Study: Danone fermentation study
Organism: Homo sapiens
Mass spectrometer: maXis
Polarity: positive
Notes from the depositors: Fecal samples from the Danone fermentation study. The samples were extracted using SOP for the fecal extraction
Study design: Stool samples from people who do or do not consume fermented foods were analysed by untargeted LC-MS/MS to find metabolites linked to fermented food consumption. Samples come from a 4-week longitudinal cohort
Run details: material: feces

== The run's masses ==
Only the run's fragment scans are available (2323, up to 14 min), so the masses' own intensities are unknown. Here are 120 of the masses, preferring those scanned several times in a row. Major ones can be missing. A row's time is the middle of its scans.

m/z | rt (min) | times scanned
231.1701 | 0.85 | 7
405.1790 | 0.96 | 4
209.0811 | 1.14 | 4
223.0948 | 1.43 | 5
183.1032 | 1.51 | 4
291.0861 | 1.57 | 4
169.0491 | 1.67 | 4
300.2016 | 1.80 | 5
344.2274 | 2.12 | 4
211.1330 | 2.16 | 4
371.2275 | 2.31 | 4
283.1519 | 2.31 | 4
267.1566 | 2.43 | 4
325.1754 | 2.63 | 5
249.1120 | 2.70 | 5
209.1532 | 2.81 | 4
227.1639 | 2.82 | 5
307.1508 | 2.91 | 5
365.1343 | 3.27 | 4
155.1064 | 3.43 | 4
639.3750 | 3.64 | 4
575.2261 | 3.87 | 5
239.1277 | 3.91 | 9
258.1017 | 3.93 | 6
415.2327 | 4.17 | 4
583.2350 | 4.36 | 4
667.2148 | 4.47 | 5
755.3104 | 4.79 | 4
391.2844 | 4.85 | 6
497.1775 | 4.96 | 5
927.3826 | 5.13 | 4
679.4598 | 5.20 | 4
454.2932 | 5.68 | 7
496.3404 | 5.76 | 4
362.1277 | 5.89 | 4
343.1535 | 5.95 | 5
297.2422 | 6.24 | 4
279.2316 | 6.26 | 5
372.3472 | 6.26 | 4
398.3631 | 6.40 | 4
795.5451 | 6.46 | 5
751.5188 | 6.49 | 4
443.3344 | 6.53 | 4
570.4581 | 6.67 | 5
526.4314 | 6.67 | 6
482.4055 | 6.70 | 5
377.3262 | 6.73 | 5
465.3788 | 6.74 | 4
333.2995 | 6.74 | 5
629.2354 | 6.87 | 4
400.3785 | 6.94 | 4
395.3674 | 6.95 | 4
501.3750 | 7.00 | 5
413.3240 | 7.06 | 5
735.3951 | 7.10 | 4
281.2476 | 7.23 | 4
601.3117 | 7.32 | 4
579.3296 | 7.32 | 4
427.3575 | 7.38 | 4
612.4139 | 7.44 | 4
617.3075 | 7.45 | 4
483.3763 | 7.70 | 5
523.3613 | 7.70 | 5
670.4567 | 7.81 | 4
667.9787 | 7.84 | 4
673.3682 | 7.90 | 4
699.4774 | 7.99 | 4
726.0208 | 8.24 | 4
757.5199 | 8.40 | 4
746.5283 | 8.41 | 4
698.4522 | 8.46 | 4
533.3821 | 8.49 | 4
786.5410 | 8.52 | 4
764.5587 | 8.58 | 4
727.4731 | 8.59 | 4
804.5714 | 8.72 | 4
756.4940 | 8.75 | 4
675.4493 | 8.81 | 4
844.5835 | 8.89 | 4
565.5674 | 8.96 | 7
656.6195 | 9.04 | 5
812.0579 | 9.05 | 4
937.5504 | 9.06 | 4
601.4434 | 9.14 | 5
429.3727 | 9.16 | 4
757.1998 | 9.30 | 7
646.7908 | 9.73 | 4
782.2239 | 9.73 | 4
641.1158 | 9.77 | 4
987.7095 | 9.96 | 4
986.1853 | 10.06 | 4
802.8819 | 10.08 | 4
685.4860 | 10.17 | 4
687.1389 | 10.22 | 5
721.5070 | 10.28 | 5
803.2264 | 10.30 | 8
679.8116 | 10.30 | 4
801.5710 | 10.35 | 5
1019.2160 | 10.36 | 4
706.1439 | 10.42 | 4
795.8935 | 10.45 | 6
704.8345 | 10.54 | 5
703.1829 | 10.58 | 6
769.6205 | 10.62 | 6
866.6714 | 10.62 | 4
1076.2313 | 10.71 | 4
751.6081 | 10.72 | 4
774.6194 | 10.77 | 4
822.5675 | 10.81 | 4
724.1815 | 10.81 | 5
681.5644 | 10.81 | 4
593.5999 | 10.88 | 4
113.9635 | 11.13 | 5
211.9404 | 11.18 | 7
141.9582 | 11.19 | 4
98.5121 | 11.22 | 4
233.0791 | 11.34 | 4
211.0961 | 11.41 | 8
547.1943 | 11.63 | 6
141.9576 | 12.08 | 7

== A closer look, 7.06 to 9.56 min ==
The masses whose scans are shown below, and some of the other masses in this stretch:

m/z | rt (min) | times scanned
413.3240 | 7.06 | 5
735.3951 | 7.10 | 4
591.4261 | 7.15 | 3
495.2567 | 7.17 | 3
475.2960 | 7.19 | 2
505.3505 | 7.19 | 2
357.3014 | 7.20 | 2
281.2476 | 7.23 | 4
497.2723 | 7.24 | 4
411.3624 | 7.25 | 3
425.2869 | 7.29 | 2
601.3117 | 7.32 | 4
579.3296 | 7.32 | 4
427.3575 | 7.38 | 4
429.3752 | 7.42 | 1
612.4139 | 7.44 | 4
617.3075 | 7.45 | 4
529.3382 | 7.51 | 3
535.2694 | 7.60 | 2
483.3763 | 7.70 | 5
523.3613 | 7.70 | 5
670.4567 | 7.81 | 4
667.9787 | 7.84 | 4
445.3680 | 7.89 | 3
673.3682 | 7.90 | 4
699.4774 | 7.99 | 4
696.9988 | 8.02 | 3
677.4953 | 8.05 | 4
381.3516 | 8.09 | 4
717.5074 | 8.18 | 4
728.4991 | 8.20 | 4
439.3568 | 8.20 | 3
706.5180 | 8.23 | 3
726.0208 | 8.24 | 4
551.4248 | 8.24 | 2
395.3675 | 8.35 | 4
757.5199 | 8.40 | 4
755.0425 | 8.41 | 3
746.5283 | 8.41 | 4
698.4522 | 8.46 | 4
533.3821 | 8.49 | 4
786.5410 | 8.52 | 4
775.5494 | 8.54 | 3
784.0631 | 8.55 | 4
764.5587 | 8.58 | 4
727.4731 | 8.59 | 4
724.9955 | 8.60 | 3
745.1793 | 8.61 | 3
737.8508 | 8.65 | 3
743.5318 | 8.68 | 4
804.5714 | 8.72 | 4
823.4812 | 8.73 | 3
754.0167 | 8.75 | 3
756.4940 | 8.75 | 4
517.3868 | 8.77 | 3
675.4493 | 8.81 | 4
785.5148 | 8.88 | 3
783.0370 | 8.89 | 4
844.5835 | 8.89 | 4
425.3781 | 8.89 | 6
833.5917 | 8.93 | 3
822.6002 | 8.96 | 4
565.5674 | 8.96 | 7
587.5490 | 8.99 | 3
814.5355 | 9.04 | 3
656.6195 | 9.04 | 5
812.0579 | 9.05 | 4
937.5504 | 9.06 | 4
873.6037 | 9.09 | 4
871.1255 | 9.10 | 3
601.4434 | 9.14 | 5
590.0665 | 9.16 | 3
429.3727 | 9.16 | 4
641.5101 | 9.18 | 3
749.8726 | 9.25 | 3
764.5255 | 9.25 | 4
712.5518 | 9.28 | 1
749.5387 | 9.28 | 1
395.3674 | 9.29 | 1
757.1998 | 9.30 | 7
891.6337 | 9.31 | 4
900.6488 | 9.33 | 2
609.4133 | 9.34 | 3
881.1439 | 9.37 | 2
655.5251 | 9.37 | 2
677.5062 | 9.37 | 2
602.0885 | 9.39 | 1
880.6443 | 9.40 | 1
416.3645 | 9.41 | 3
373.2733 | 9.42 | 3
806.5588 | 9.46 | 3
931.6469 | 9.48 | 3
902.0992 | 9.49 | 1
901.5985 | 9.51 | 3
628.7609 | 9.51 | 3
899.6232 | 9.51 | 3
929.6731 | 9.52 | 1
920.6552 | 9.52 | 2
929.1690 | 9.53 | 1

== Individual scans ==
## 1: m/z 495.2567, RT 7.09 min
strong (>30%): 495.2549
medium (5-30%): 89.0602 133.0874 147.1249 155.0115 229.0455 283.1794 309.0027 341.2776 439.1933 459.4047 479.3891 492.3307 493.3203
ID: Precursor loses C4H8 to 439.1933. Low-mass fragments fit 89.0602 C4H9O2+. Possible markers: 89.0602 (polyethylene glycol unit). No formula scored well. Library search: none.

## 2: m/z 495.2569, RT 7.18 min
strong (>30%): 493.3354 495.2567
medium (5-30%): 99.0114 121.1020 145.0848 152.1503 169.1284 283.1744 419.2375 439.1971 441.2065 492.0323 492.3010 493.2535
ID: No formula scored well. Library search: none.

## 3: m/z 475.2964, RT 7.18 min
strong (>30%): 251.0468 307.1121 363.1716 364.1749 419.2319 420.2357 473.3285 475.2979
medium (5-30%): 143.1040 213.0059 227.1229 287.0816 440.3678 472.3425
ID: Tentative composition C28H44O4P+.

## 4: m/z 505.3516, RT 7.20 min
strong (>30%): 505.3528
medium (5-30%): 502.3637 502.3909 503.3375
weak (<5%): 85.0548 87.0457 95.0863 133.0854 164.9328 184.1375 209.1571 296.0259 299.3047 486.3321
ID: Tentative composition C30H49O6+. A better scan would help confirm this.

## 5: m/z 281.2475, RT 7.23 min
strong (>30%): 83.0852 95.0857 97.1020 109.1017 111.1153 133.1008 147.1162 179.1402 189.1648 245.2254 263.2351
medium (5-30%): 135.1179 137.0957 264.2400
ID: C18H33O2+; most likely C18H32O2 as [M+H]+. No structure assigned. Class: Fatty Acyls.
Assigned peaks: m/z 83.0852 C6H11+ | m/z 95.0857 C7H11+ | m/z 109.1017 C8H13+ | m/z 133.1008 C10H13+ | m/z 137.0957 C9H13O+ | m/z 147.1162 C11H15+ | m/z 245.2254 C18H29+ loss of 2 H2O | m/z 263.2351 C18H31O+ loss of H2O

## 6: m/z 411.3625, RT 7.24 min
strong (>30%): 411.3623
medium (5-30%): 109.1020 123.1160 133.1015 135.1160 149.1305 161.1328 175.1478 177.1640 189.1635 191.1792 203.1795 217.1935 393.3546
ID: C29H47O+; most likely C29H46O as [M+H]+. No structure assigned. Class: Prenol lipids.
Assigned peaks: m/z 123.1160 C9H15+ | m/z 133.1015 C10H13+ | m/z 135.1160 C10H15+ | m/z 161.1328 C12H17+ | m/z 175.1478 C13H19+ | m/z 177.1640 C13H21+ | m/z 189.1635 C14H21+ | m/z 191.1792 C14H23+ | m/z 203.1795 C15H23+ | m/z 217.1935 C16H25+ | m/z 411.3623 C29H47O+ (precursor)
Candidates for C29H46O [M+H]+, with the chance of each: CC1(C)CCC2CCC3(C)C(=CCC4C5(C)CCC(=O)C(C)(C)C5CCC43C)C2C1, p=29% | CC1CCC2(C)CCC3(C)C(=CCC4C5(C)CCC(=O)C(C)C5CCC43C)C2C1C, p=3% | other, p=68%

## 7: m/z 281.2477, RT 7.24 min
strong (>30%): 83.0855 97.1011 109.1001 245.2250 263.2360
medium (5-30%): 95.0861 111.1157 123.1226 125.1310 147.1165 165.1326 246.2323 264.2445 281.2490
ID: A weak lead: FA 18:2, C18H32O2, [M+H]+.
Assigned peaks: m/z 83.0855 C6H11+ | m/z 95.0861 C7H11+ | m/z 97.1011 C7H13+ | m/z 109.1001 C8H13+ | m/z 111.1157 C8H15+ | m/z 147.1165 C11H15+ | m/z 245.2250 C18H29+ loss of 2 H2O | m/z 246.2323 C18H30+• | m/z 263.2360 C18H31O+ loss of H2O | m/z 281.2490 C18H33O2+ (precursor)

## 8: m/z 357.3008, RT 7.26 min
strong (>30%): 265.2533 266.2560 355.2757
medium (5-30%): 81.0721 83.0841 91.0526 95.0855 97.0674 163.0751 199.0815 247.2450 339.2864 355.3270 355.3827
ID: C21H41O4+; most likely C21H40O4 as [M+H]+. No structure assigned.

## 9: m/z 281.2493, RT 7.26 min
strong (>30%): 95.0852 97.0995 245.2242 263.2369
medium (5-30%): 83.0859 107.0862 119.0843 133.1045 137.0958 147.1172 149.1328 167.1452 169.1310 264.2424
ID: C18H33O2+; most likely C18H32O2 as [M+H]+. No structure assigned. Class: Fatty Acyls.
Assigned peaks: m/z 83.0859 C6H11+ | m/z 95.0852 C7H11+ | m/z 107.0862 C8H11+ | m/z 119.0843 C9H11+ | m/z 137.0958 C9H13O+ | m/z 147.1172 C11H15+ | m/z 149.1328 C11H17+ | m/z 263.2369 C18H31O+ loss of H2O

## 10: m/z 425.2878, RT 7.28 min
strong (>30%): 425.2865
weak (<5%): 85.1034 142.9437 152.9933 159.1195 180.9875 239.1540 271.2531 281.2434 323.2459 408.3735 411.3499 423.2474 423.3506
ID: Tentative composition C22H42NaO6+. A better scan would help confirm this.

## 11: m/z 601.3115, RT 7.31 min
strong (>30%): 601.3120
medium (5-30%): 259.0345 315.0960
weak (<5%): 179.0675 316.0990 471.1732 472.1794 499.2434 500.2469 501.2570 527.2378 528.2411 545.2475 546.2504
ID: C28H51NaO10P+; most likely C28H51O10P as [M+Na]+. No structure assigned.
Assigned peaks: m/z 179.0675 C8H12NaO3+ | m/z 315.0960 C12H21NaO6P+ | m/z 471.1732 C20H33NaO9P+ | m/z 501.2570 C23H43NaO8P+ | m/z 527.2378 C24H41NaO9P+ loss of C4H10O | m/z 545.2475 C24H43NaO10P+ loss of C4H8 | m/z 601.3120 C28H51NaO10P+ (precursor)

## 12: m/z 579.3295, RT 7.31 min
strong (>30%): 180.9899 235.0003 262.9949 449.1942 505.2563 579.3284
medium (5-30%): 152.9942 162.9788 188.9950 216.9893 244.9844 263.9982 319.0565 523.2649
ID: Elutes with scan 11, and the two masses fit one molecule, C28H51O10P, as [M+Na]+ there and [M+H]+ here. The ion is then C28H52O10P+.
Assigned peaks: m/z 152.9942 C3H6O5P+ | m/z 162.9788 C4H4O5P+ | m/z 180.9899 C4H6O6P+ | m/z 188.9950 C6H6O5P+ | m/z 216.9893 C7H6O6P+ | m/z 235.0003 C7H8O7P+ | m/z 244.9844 C8H6O7P+ | m/z 262.9949 C8H8O8P+ | m/z 449.1942 C20H34O9P+ | m/z 505.2563 C24H42O9P+ loss of C4H10O | m/z 523.2649 C24H44O10P+ loss of C4H8 | m/z 579.3284 C28H52O10P+ (precursor)

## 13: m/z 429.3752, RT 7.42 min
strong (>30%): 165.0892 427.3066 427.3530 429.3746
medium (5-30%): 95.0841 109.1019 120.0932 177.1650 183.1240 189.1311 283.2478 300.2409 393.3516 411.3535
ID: Composition C29H49O2+; not identified further. A better scan would help confirm this.

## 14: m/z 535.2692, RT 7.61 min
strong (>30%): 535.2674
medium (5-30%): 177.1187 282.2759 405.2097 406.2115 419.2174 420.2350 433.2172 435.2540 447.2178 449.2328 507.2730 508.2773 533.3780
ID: Precursor loses CO to 507.2730. No formula scored well. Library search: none.

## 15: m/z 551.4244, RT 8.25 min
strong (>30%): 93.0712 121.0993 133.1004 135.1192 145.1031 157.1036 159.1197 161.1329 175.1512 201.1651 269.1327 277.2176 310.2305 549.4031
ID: Tentative composition C40H55O+.

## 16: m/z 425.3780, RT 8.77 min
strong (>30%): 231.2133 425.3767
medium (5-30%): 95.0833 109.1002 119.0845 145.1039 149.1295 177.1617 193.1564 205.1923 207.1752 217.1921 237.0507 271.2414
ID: Composition C30H49O+; not identified further.

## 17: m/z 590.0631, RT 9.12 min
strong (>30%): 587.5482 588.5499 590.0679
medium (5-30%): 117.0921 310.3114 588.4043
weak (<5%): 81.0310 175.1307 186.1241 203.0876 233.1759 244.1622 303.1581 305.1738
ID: Likely inorganic or metal-containing ion. A better scan would help confirm this.

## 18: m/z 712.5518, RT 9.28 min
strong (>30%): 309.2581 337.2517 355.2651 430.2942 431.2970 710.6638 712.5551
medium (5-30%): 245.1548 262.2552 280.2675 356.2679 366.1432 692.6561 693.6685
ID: No formula scored well. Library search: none.

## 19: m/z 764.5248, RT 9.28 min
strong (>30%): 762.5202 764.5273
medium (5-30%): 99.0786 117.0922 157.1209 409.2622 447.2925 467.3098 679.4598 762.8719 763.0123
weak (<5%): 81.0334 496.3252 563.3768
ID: Low-mass fragments fit 81.0334 C5H5O+. No formula scored well. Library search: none.

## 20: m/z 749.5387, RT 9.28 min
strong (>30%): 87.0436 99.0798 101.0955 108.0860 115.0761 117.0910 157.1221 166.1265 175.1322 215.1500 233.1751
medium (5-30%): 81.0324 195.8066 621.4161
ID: Low-mass fragments fit 157.1221 C9H17O2+, 117.0910 C6H13O2+, 87.0436 C4H7O2+. No formula scored well. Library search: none.

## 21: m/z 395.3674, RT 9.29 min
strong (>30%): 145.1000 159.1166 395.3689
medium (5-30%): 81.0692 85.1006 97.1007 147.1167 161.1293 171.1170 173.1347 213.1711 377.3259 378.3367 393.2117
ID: Tentative composition C29H47+.

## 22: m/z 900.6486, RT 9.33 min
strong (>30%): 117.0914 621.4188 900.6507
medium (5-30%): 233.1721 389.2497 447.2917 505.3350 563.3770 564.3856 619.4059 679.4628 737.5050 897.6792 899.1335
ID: Low-mass fragments fit 117.0914 C6H13O2+. No formula scored well. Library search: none.

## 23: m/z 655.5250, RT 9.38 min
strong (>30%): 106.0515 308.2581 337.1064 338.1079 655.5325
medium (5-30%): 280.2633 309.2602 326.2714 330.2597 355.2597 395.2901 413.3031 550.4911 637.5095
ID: Tentatively CC(C)CCCCCCCCCCCC(=O)OC(CCCCCCCCCCCC(C)C)CC(=O)NCC(=O)NC(CO)C(=O)O or a related isomer (C37H70N2O7, [M+H]+).

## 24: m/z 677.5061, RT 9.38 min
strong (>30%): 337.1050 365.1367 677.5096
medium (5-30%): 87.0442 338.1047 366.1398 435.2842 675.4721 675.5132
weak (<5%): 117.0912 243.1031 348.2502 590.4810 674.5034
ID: Appears at about the same time as scan 23, and together they fit one molecule, C37H70N2O7, as [M+H]+ there and [M+Na]+ here. That would make the ion C37H70N2NaO7+.

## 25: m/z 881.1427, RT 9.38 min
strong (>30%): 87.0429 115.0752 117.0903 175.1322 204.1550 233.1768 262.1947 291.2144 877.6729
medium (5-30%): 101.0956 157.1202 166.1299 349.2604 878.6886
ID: Low-mass fragments fit 87.0429 C4H7O2+. No formula scored well. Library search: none.

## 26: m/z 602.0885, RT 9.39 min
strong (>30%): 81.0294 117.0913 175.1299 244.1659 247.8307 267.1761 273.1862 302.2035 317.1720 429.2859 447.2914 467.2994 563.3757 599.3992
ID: Low-mass fragments fit 117.0913 C6H13O2+. No formula scored well. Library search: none.

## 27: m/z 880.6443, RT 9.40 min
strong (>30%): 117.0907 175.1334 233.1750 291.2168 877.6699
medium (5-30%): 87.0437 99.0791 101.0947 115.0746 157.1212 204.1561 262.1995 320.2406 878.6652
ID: Low-mass fragments fit 87.0437 C4H7O2+. No formula scored well. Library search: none.

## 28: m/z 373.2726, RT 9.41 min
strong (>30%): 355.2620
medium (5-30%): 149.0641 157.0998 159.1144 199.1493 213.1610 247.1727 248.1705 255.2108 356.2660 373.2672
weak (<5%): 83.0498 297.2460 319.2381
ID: C24H37O3+; most likely C24H36O3 as [M+H]+. No structure assigned. Class: Steroids and steroid derivatives.
Assigned peaks: m/z 83.0498 C5H7O+ | m/z 255.2108 C19H27+ | m/z 355.2620 C24H35O2+ loss of H2O
Candidates, with the chance of each: cholic acid, CC(CCC(=O)O)C1CCC2C3C(O)CC4CC(O)CCC4(C)C3CC(O)C12C as [M+H-2H2O]+, p=10% | 3beta,7beta-Dihydroxychol-5-en-24-oic Acid, CC(CCC(=O)O)C1CCC2C3C(O)C=C4CC(O)CCC4(C)C3CCC12C as [M+H-H2O]+, p=3% | other, p=87%

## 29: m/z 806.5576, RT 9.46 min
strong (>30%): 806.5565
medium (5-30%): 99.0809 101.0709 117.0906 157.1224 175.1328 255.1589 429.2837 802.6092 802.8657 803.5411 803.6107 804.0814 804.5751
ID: Low-mass fragments fit 157.1224 C9H17O2+, 101.0709 C4H9N2O+, 99.0809 C6H11O+. No formula scored well. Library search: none.

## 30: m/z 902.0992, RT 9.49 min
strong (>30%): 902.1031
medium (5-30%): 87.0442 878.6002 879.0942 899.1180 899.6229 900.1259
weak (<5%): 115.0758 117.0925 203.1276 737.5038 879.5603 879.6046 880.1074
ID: Low-mass fragments fit 115.0758 C6H11O2+, 87.0442 C4H7O2+. No formula scored well. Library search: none.

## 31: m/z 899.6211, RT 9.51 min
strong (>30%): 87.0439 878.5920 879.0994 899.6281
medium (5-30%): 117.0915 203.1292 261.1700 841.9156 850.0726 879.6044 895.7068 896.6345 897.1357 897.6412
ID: Low-mass fragments fit 117.0915 C6H13O2+, 87.0439 C4H7O2+. No formula scored well. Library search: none.

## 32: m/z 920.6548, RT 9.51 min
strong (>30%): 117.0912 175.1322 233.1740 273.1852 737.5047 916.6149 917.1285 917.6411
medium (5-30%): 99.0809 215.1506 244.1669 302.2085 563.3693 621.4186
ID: Low-mass fragments fit 117.0912 C6H13O2+, 99.0809 C6H11O+. No formula scored well. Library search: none.

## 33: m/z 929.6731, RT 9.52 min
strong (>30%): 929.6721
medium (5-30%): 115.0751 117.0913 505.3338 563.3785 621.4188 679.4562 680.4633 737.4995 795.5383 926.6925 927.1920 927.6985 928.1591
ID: Low-mass fragments fit 117.0913 C6H13O2+. No formula scored well. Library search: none.

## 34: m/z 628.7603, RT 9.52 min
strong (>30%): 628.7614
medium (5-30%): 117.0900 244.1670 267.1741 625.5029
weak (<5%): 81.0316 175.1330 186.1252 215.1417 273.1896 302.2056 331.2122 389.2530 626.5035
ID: Likely inorganic or metal-containing ion. A better scan would help confirm this.

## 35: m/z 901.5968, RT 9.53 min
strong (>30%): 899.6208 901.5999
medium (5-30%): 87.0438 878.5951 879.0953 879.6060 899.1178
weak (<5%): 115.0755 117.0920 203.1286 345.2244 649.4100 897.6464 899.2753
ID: Low-mass fragments fit 115.0755 C6H11O2+, 87.0438 C4H7O2+. No formula scored well. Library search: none.

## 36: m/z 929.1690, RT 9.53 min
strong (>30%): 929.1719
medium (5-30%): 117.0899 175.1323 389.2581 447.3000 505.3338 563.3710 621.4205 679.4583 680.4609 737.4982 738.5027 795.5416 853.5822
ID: No formula scored well. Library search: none.

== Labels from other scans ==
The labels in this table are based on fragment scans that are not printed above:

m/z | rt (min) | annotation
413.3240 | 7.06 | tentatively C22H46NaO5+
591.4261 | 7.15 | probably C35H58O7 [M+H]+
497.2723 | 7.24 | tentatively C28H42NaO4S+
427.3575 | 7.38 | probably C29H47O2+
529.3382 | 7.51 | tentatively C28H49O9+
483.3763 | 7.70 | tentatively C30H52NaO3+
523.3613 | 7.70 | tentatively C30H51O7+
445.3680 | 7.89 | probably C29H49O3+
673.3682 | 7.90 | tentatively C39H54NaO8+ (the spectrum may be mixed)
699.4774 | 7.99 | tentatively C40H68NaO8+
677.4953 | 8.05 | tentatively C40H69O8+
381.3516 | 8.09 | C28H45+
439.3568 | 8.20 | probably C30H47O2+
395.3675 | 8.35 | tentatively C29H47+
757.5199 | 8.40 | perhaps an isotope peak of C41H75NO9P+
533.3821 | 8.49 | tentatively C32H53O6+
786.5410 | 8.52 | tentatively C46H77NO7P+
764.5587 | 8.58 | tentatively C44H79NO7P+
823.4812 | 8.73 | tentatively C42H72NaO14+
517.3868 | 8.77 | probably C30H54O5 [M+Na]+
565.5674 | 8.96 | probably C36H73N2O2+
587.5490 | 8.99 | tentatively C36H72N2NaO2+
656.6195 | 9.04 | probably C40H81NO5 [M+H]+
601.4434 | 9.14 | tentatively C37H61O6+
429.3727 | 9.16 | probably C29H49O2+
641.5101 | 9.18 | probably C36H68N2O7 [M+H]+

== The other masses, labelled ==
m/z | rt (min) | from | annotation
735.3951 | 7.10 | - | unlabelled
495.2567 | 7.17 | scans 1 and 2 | unlabelled
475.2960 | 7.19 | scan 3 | tentatively C28H44O4P+
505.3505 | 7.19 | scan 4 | tentatively C30H49O6+
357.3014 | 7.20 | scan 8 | probably C21H40O4 [M+H]+
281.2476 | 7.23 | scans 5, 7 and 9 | tentatively FA 18:2, C18H32O2 [M+H]+
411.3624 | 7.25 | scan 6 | probably C29H46O [M+H]+
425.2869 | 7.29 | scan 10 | tentatively C22H42NaO6+
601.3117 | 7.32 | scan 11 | probably C28H51O10P [M+Na]+
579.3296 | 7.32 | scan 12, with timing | probably [M+H]+ of the molecule that gives 601.3117 (C28H51O10P)
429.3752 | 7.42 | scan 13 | probably C29H49O2+
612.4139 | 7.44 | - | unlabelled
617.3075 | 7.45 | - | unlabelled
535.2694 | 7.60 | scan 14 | unlabelled
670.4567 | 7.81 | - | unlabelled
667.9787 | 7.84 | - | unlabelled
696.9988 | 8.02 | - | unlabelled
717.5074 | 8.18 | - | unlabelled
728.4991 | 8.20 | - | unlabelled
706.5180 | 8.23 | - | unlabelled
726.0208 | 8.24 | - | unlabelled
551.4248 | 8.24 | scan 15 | tentatively C40H55O+
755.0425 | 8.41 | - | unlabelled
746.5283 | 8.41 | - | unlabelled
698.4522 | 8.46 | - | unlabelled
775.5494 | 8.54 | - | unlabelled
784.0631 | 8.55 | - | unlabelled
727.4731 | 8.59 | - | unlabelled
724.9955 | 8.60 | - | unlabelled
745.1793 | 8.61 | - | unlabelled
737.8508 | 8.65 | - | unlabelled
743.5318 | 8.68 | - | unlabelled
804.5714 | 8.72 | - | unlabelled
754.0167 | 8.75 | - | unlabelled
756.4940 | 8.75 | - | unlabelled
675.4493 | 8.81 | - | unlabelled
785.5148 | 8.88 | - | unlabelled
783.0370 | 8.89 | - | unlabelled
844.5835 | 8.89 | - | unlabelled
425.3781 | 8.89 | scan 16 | probably C30H49O+
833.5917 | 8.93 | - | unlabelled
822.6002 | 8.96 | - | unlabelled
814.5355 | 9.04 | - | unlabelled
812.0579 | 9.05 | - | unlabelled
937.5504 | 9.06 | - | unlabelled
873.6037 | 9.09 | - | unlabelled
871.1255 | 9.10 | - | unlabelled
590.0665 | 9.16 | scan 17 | probably an inorganic or metal-containing ion
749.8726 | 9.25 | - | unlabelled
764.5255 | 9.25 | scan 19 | unlabelled
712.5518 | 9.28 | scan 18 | unlabelled
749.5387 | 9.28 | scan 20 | unlabelled
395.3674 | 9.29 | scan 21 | tentatively C29H47+
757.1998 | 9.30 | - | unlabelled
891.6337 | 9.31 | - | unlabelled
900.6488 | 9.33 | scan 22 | unlabelled
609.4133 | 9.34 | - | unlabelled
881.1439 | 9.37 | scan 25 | unlabelled
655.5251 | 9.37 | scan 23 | tentatively CC(C)CCCCCCCCCCCC(=O)OC(CCCCCCCCCCCC(C)C)CC(=O)NCC(=O)NC(CO)C(=O)O or an isomer, C37H70N2O7 [M+H]+
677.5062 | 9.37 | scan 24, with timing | probably [M+Na]+ of the molecule that gives 655.5251 (C37H70N2O7)
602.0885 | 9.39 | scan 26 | unlabelled
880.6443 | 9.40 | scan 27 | unlabelled
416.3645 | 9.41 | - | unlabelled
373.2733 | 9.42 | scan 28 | probably C24H36O3 [M+H]+
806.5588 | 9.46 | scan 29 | unlabelled
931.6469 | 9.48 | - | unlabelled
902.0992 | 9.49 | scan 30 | unlabelled
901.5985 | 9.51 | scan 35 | unlabelled
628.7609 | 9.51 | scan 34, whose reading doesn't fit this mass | unlabelled
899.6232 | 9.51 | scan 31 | unlabelled
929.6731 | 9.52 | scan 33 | unlabelled
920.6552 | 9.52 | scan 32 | unlabelled
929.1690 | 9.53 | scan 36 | unlabelled

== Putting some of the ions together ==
- At 7.32 min, 2 masses probably come from one molecule, C28H51O10P: 601.3117 [M+Na]+ and 579.3296 [M+H]+.
- At 9.37 min, 2 masses probably come from one molecule, tentatively CC(C)CCCCCCCCCCCC(=O)OC(CCCCCCCCCCCC(C)C)CC(=O)NCC(=O)NC(CO)C(=O)O or an isomer (C37H70N2O7): 655.5251 [M+H]+ and 677.5062 [M+Na]+.